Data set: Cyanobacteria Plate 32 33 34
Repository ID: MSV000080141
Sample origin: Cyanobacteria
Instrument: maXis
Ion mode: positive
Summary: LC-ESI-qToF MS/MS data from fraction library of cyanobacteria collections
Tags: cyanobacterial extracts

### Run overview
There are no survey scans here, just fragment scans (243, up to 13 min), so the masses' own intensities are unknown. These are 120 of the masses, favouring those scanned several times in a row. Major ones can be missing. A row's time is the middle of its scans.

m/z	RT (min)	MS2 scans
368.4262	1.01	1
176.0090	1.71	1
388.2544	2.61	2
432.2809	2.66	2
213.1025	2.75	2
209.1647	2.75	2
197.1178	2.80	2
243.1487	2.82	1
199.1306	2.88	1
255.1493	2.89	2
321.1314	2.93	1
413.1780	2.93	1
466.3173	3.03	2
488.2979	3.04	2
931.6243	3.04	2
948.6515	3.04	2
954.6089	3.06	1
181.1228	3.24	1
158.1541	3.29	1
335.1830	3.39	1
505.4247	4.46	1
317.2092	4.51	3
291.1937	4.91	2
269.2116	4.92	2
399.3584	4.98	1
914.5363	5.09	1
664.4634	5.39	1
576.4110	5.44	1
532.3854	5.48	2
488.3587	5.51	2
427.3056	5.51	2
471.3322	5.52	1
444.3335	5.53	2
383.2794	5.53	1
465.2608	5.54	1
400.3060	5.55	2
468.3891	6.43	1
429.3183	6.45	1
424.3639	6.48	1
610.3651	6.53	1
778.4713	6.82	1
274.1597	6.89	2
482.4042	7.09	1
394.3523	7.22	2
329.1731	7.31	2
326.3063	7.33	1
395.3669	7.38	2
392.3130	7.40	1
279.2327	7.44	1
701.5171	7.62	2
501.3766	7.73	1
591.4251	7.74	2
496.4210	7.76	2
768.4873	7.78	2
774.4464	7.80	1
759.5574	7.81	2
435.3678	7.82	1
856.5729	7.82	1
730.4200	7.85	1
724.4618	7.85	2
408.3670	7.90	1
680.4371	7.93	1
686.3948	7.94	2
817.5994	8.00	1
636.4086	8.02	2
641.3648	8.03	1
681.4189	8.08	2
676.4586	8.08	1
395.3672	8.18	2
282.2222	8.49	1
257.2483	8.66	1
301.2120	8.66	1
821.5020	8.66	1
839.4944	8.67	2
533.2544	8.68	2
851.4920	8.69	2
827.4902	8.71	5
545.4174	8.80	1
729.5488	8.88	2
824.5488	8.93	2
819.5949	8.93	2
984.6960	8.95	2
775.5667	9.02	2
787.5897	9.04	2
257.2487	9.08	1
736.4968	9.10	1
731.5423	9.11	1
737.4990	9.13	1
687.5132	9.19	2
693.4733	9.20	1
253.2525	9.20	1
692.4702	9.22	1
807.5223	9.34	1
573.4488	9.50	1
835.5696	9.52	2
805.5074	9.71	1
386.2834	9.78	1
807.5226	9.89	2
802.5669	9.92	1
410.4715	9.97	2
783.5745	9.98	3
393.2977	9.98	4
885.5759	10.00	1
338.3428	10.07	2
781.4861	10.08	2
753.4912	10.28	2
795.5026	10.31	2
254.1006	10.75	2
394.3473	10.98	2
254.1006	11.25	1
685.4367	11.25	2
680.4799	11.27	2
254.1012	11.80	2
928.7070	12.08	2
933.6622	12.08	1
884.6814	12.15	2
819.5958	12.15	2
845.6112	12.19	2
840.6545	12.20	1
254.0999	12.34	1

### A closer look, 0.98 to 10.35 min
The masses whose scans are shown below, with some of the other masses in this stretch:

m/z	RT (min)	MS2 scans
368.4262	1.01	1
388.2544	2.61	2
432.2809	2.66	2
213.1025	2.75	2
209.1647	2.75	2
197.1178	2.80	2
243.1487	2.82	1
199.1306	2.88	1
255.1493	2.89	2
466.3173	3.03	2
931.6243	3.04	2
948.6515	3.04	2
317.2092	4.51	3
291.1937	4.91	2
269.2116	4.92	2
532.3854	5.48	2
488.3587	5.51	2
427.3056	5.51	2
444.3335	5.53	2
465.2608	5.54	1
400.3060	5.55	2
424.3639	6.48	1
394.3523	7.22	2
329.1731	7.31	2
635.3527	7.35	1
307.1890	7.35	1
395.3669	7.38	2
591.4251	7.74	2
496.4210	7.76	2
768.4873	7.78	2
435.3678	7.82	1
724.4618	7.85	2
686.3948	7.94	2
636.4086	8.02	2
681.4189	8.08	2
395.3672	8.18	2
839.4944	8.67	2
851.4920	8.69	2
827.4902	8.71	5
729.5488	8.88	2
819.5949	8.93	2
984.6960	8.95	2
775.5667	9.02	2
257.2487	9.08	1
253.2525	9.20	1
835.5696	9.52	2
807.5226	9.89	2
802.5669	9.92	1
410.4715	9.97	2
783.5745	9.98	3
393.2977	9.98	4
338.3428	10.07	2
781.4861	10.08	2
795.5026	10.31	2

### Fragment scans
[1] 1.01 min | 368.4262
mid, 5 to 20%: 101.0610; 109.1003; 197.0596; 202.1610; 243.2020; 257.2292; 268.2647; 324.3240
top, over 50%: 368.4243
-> Tentative composition C25H54N+.

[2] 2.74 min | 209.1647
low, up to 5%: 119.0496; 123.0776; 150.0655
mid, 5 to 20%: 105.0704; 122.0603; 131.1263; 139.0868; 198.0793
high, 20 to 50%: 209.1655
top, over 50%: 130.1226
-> Likely formula C12H20N2O ([M+H]+, ion C12H21N2O+). Estimated probability 0.71.
Peaks: 105.0704 C8H9+ | 122.0603 C7H8NO+ | 130.1226 C7H16NO+ | 139.0868 C7H11N2O+ | 209.1655 C12H21N2O+ (precursor)

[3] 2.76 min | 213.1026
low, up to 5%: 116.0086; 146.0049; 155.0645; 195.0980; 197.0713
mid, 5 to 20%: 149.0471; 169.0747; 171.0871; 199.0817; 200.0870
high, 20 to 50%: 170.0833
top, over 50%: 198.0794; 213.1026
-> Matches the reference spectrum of Harmine. Formula C13H12N2O, ion [M+H]+, structure COc1ccc2c(c1)[nH]c1c(C)nccc12. (Alkaloids and derivatives > Harmala alkaloids).
Peaks: 170.0833 C11H10N2+• | 198.0794 C12H10N2O+• | 213.1026 C13H13N2O+ (precursor)

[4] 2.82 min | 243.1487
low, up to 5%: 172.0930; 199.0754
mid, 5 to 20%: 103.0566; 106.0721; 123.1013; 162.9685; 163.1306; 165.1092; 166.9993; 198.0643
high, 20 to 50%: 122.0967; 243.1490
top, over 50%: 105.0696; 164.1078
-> Candidate ion formulas, none certain: C15H19N2O+, score 0.69. The first would be C15H18N2O as [M+H]+. Under C15H19N2O+: fragment formulas: 164.1078 C10H14NO+, 122.0967 C8H12N+, 105.0696 C8H9+.

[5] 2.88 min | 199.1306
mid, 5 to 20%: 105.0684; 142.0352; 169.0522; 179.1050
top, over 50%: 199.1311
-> Likely formula C9H20O3 ([M+Na]+, ion C9H20NaO3+).

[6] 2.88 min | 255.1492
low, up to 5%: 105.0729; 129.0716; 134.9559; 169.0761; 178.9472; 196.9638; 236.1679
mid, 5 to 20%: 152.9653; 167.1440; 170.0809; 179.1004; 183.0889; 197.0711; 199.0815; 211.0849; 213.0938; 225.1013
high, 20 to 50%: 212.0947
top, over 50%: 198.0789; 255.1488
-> Likely formula C16H18N2O ([M+H]+, ion C16H19N2O+). This scan alone may not settle the call. Estimated probability 0.74.
Peaks: 169.0761 C11H9N2+ | 197.0711 C12H9N2O+ | 198.0789 C12H10N2O+• | 212.0947 C13H12N2O+• | 225.1013 C14H13N2O+ | 255.1488 C16H19N2O+ (precursor)

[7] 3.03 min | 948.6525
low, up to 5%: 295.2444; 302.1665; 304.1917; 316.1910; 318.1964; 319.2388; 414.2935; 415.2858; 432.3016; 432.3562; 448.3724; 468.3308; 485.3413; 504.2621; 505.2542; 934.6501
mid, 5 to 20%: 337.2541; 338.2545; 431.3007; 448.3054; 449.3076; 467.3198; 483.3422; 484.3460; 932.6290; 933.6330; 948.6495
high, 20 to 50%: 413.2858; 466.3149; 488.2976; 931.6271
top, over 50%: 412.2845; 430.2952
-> [2M+NH4]+ of C26H43NO6; a weak lead is glycocholic acid, CC(CCC(=O)NCC(=O)O)C1CCC2C3C(O)CC4CC(O)CCC4(C)C3CC(O)C12C or something close to it. Another ion of the same compound would help confirm this. Estimated probability 0.62.
Peaks: 319.2388 C19H31N2O2+ | 337.2541 C24H33O+ | 412.2845 C26H38NO3+ | 430.2952 C26H40NO4+ | 448.3054 C26H42NO5+ | 483.3422 C26H47N2O6+ | 484.3460 C23H50NO9+ | 931.6271 C52H87N2O12+ | 932.6290 C52H88N2O12+• | 948.6495 C52H90N3O12+ (precursor)

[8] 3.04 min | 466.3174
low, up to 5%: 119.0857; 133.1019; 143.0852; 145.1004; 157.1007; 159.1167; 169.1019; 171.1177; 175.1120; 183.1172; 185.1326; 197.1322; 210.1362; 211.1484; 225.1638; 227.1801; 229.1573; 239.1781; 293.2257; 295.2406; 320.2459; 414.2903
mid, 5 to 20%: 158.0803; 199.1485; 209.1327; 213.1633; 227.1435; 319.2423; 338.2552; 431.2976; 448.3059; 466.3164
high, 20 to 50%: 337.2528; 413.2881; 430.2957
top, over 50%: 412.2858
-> Comes out with scan 7, and the two masses fit one molecule, C26H43NO6, as [2M+NH4]+ there and [M+H]+ here. [M+H]+ of glycocholic acid (C26H43NO6); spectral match. C1CC2C3C(O)CC4CC(O)CCC4(C)C3CC(O)C2(C)C1C(C)CCC(=O)NCC(=O)O. Belongs to Lipids and lipid-like molecules > Steroids and steroid derivatives.
Peaks: 157.1007 C12H13+ | 158.0803 C7H12NO3+ | 159.1167 C12H15+ | 169.1019 C13H13+ | 171.1177 C13H15+ | 183.1172 C14H15+ | 185.1326 C14H17+ | 197.1322 C15H17+ | 199.1485 C15H19+ | 209.1327 C16H17+ | 211.1484 C16H19+ | 213.1633 C16H21+ | 225.1638 C17H21+ | 227.1435 C16H19O+ | 227.1801 C17H23+ | 229.1573 C16H21O+ | 239.1781 C18H23+ | 319.2423 C24H31+ | 337.2528 C24H33O+ | 412.2858 C26H38NO3+ | 430.2957 C26H40NO4+ | 448.3059 C26H42NO5+ | 466.3164 C26H44NO6+ (precursor)

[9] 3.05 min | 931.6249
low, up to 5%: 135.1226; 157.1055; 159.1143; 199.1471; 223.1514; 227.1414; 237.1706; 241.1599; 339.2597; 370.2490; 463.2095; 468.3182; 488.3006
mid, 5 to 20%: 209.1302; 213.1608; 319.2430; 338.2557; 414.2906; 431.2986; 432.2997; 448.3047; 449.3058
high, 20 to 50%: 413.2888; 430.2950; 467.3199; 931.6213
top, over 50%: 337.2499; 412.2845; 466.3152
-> Elutes with scan 8, and together they fit one molecule, C26H43NO6, as [M+H]+ there and [2M+H]+ here. That would make the ion C52H87N2O12+.
Peaks: 199.1471 C15H19+ | 213.1608 C11H21N2O2+ | 227.1414 C16H19O+ | 241.1599 C17H21O+ | 319.2430 C24H31+ | 337.2499 C19H33N2O3+ | 412.2845 C26H38NO3+ | 430.2950 C26H40NO4+ | 448.3047 C26H42NO5+ | 449.3058 C30H41O3+ | 466.3152 C26H44NO6+ | 488.3006 C28H42NO6+ | 931.6213 C52H87N2O12+ (precursor)

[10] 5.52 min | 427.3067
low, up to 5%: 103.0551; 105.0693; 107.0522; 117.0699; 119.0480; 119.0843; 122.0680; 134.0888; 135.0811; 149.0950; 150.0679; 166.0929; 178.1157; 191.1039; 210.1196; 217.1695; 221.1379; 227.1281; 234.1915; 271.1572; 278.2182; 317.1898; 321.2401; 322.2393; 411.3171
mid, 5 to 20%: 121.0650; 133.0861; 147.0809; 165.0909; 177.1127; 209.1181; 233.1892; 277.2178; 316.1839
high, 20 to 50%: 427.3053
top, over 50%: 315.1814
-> [M+H]+ of C24H42O6, probably CC(C)(C)CC(C)(C)c1ccc(OCCOCCOCCOCCOCCO)cc1. Estimated probability 0.73. Class: Benzene and substituted derivatives.
Possible structures for C24H42O6 [M+H]+ (probability): CC(C)(C)CC(C)(C)c1ccc(OCCOCCOCCOCCOCCO)cc1: 0.73 | other: 0.27
Peaks: 121.0650 C8H9O+ | 147.0809 C10H11O+ | 165.0909 C10H13O2+ | 209.1181 C12H17O3+ | 233.1892 C16H25O+ | 277.2178 C18H29O2+ | 315.1814 C16H27O6+ | 427.3053 C24H43O6+ (precursor)

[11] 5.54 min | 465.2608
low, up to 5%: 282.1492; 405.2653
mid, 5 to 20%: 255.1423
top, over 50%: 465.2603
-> Appears at about the same time as scan 10, and the two masses fit one molecule, C24H42O6, as [M+H]+ there and [M+K]+ here. So this ion is probably C24H42KO6+.

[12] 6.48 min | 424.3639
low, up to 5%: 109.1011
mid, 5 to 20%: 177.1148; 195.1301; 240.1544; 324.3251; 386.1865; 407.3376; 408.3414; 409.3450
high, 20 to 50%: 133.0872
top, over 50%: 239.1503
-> [M+NH4]+ of C22H46O6; probably Laureth-5, CCCCCCCCCCCCOCCOCCOCCOCCOCCO or a near isomer. Estimated probability 0.74. Class: Organooxygen compounds.
Possible structures for C22H46O6 [M+NH4]+ (probability): Laureth-5, CCCCCCCCCCCCOCCOCCOCCOCCOCCO: 0.42 | CCCCCCCCCCC(C)OCCOCCOCCOCCOCCO: 0.19 | other: 0.39
Peaks: 109.1011 C8H13+ | 239.1503 C10H23O6+ | 324.3251 C21H42NO+ | 407.3376 C22H47O6+

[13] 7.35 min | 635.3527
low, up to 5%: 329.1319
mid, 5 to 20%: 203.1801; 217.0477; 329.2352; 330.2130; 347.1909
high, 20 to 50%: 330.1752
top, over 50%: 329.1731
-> Tentative composition C36H52NaO8+. Estimated probability 0.64.
Peaks: 203.1801 C15H23+ | 217.0477 C10H10NaO4+

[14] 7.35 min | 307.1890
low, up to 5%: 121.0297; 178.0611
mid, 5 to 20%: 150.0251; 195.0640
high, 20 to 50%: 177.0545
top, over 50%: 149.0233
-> [M+H]+ of C18H26O4; a weak lead is 2-O-(3-methylbutyl) 1-O-pentyl benzene-1,2-dicarboxylate, CCCCCOC(=O)c1ccccc1C(=O)OCCC(C)C or something close to it. Estimated probability 0.51. Class: Benzene and substituted derivatives.
Peaks: 149.0233 C8H5O3+ | 177.0545 C10H9O3+ | 195.0640 C10H11O4+

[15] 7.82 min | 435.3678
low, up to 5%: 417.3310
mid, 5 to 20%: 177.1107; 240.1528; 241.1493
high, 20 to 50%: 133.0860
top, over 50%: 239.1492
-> [M+H]+ of C24H50O6; a weak lead is CCCCCCCCCCCCCCOCCOCCOCCOCCOCCO or something close to it. Estimated probability 0.51. Class: Organooxygen compounds.
Peaks: 239.1492 C10H23O6+

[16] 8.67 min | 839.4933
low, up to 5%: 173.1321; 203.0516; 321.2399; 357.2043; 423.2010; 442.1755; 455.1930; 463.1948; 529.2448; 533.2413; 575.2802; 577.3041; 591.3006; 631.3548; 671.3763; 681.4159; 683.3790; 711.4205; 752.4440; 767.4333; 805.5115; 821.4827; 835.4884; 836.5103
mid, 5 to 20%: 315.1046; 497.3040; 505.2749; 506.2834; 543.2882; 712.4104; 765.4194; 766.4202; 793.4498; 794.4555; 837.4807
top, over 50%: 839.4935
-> Losses from the precursor: H2O to 821.4827, C2H6O to 793.4498. By mass alone: 173.1321 C13H17+.

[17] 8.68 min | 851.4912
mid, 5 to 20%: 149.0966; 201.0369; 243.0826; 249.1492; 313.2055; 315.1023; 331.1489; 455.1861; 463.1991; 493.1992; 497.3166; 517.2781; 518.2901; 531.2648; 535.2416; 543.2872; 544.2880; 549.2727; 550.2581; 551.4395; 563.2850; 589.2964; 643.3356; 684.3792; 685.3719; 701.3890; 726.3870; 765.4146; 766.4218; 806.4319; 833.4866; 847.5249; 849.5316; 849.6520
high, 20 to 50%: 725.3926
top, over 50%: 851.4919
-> Losses from the precursor: C2H7N to 806.4319. By mass alone: 149.0966 C10H13O+.

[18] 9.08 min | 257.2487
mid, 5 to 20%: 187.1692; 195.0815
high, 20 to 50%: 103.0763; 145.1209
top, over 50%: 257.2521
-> Tentative composition C16H33O2+. This scan alone may not settle the call.

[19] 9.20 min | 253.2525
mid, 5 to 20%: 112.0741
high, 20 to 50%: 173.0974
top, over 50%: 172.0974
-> Tentative composition C17H33O+. Some main peaks are unassigned, so the spectrum may be mixed.

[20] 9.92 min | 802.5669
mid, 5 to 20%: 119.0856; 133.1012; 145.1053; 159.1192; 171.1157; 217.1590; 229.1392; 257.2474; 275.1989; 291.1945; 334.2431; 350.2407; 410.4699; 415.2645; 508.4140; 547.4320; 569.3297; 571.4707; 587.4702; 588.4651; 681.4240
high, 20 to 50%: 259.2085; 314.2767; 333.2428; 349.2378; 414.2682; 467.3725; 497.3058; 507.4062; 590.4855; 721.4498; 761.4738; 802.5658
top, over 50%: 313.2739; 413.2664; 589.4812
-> By mass alone: 133.1012 C10H13+, 119.0856 C9H11+.

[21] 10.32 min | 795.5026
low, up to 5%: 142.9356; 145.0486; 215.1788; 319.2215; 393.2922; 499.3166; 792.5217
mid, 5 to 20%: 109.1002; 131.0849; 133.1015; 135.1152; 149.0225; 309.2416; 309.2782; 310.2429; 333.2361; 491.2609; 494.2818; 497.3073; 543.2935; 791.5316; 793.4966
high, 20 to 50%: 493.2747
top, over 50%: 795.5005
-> By mass alone: 133.1015 C10H13+, 131.0849 C10H11+.

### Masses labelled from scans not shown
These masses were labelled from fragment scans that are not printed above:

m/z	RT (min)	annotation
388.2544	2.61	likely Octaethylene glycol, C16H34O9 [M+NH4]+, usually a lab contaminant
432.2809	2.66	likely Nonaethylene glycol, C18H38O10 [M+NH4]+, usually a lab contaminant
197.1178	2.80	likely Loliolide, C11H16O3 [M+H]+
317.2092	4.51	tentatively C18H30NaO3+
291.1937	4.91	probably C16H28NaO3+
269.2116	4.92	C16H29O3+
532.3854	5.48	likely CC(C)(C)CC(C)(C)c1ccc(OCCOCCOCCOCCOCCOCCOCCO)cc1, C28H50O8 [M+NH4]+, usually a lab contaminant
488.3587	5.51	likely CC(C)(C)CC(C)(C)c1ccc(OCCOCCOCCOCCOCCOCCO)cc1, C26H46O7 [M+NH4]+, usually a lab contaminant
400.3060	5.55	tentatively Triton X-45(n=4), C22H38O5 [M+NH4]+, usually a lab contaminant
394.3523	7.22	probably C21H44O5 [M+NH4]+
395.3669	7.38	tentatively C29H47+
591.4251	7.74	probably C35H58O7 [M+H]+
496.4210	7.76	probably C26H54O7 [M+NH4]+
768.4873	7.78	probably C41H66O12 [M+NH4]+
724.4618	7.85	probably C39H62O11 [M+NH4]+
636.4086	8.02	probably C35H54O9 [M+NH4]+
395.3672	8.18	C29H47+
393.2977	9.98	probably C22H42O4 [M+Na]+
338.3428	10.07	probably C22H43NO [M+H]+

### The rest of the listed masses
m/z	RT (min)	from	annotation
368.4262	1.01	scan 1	tentatively C25H54N+
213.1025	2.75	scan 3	putatively Harmine, C13H12N2O [M+H]+
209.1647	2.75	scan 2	probably C12H20N2O [M+H]+
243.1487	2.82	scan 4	unlabelled
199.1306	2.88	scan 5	probably C9H20O3 [M+Na]+
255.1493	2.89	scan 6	probably C16H18N2O [M+H]+
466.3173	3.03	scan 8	putatively glycocholic acid, C26H43NO6 [M+H]+
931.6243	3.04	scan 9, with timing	probably [2M+H]+ of the molecule that gives 466.3173 (putatively glycocholic acid)
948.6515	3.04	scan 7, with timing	probably [2M+NH4]+ of the molecule that gives 466.3173 (putatively glycocholic acid)
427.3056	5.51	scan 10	likely CC(C)(C)CC(C)(C)c1ccc(OCCOCCOCCOCCOCCO)cc1, C24H42O6 [M+H]+, usually a lab contaminant
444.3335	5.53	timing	probably [M+NH4]+ of the molecule that gives 427.3056 (likely CC(C)(C)CC(C)(C)c1ccc(OCCOCCOCCOCCOCCO)cc1), usually a lab contaminant
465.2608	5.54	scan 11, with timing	probably [M+K]+ of the molecule that gives 427.3056 (likely CC(C)(C)CC(C)(C)c1ccc(OCCOCCOCCOCCOCCO)cc1), usually a lab contaminant
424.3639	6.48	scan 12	likely Laureth-5 or an isomer, C22H46O6 [M+NH4]+, usually a lab contaminant
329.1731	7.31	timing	probably [M+Na]+ of the molecule that gives 307.1890 (C18H26O4), usually a lab contaminant
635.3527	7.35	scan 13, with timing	probably [2M+Na]+ of the molecule that gives 307.1890 (C18H26O4), usually a lab contaminant
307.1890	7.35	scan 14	tentatively 2-O-(3-methylbutyl) 1-O-pentyl benzene-1,2-dicarboxylate or an isomer, C18H26O4 [M+H]+, usually a lab contaminant
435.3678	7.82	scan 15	tentatively CCCCCCCCCCCCCCOCCOCCOCCOCCOCCO or an isomer, C24H50O6 [M+H]+, usually a lab contaminant
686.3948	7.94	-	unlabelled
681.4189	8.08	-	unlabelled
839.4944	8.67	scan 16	unlabelled
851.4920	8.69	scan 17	unlabelled
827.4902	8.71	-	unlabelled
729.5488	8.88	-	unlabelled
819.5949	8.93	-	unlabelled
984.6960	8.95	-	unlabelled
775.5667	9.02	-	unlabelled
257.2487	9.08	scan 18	tentatively C16H33O2+
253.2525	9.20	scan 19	tentatively C17H33O+ (the spectrum may be mixed)
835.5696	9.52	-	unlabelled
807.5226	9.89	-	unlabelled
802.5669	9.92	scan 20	unlabelled
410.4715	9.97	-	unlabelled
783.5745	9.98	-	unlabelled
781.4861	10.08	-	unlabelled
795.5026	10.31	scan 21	unlabelled

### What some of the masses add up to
- At 3.03 min, 3 masses probably come from one molecule, putatively glycocholic acid (C26H43NO6): 466.3173 [M+H]+, 931.6243 [2M+H]+ and 948.6515 [2M+NH4]+.
- At 5.51 min, 3 masses probably come from one molecule, likely CC(C)(C)CC(C)(C)c1ccc(OCCOCCOCCOCCOCCO)cc1 (C24H42O6), usually a lab contaminant: 427.3056 [M+H]+, 444.3335 [M+NH4]+ and 465.2608 [M+K]+.
- At 7.35 min, 3 masses probably come from one molecule, tentatively 2-O-(3-methylbutyl) 1-O-pentyl benzene-1,2-dicarboxylate or an isomer (C18H26O4), usually a lab contaminant: 307.1890 [M+H]+, 329.1731 [M+Na]+ and 635.3527 [2M+Na]+.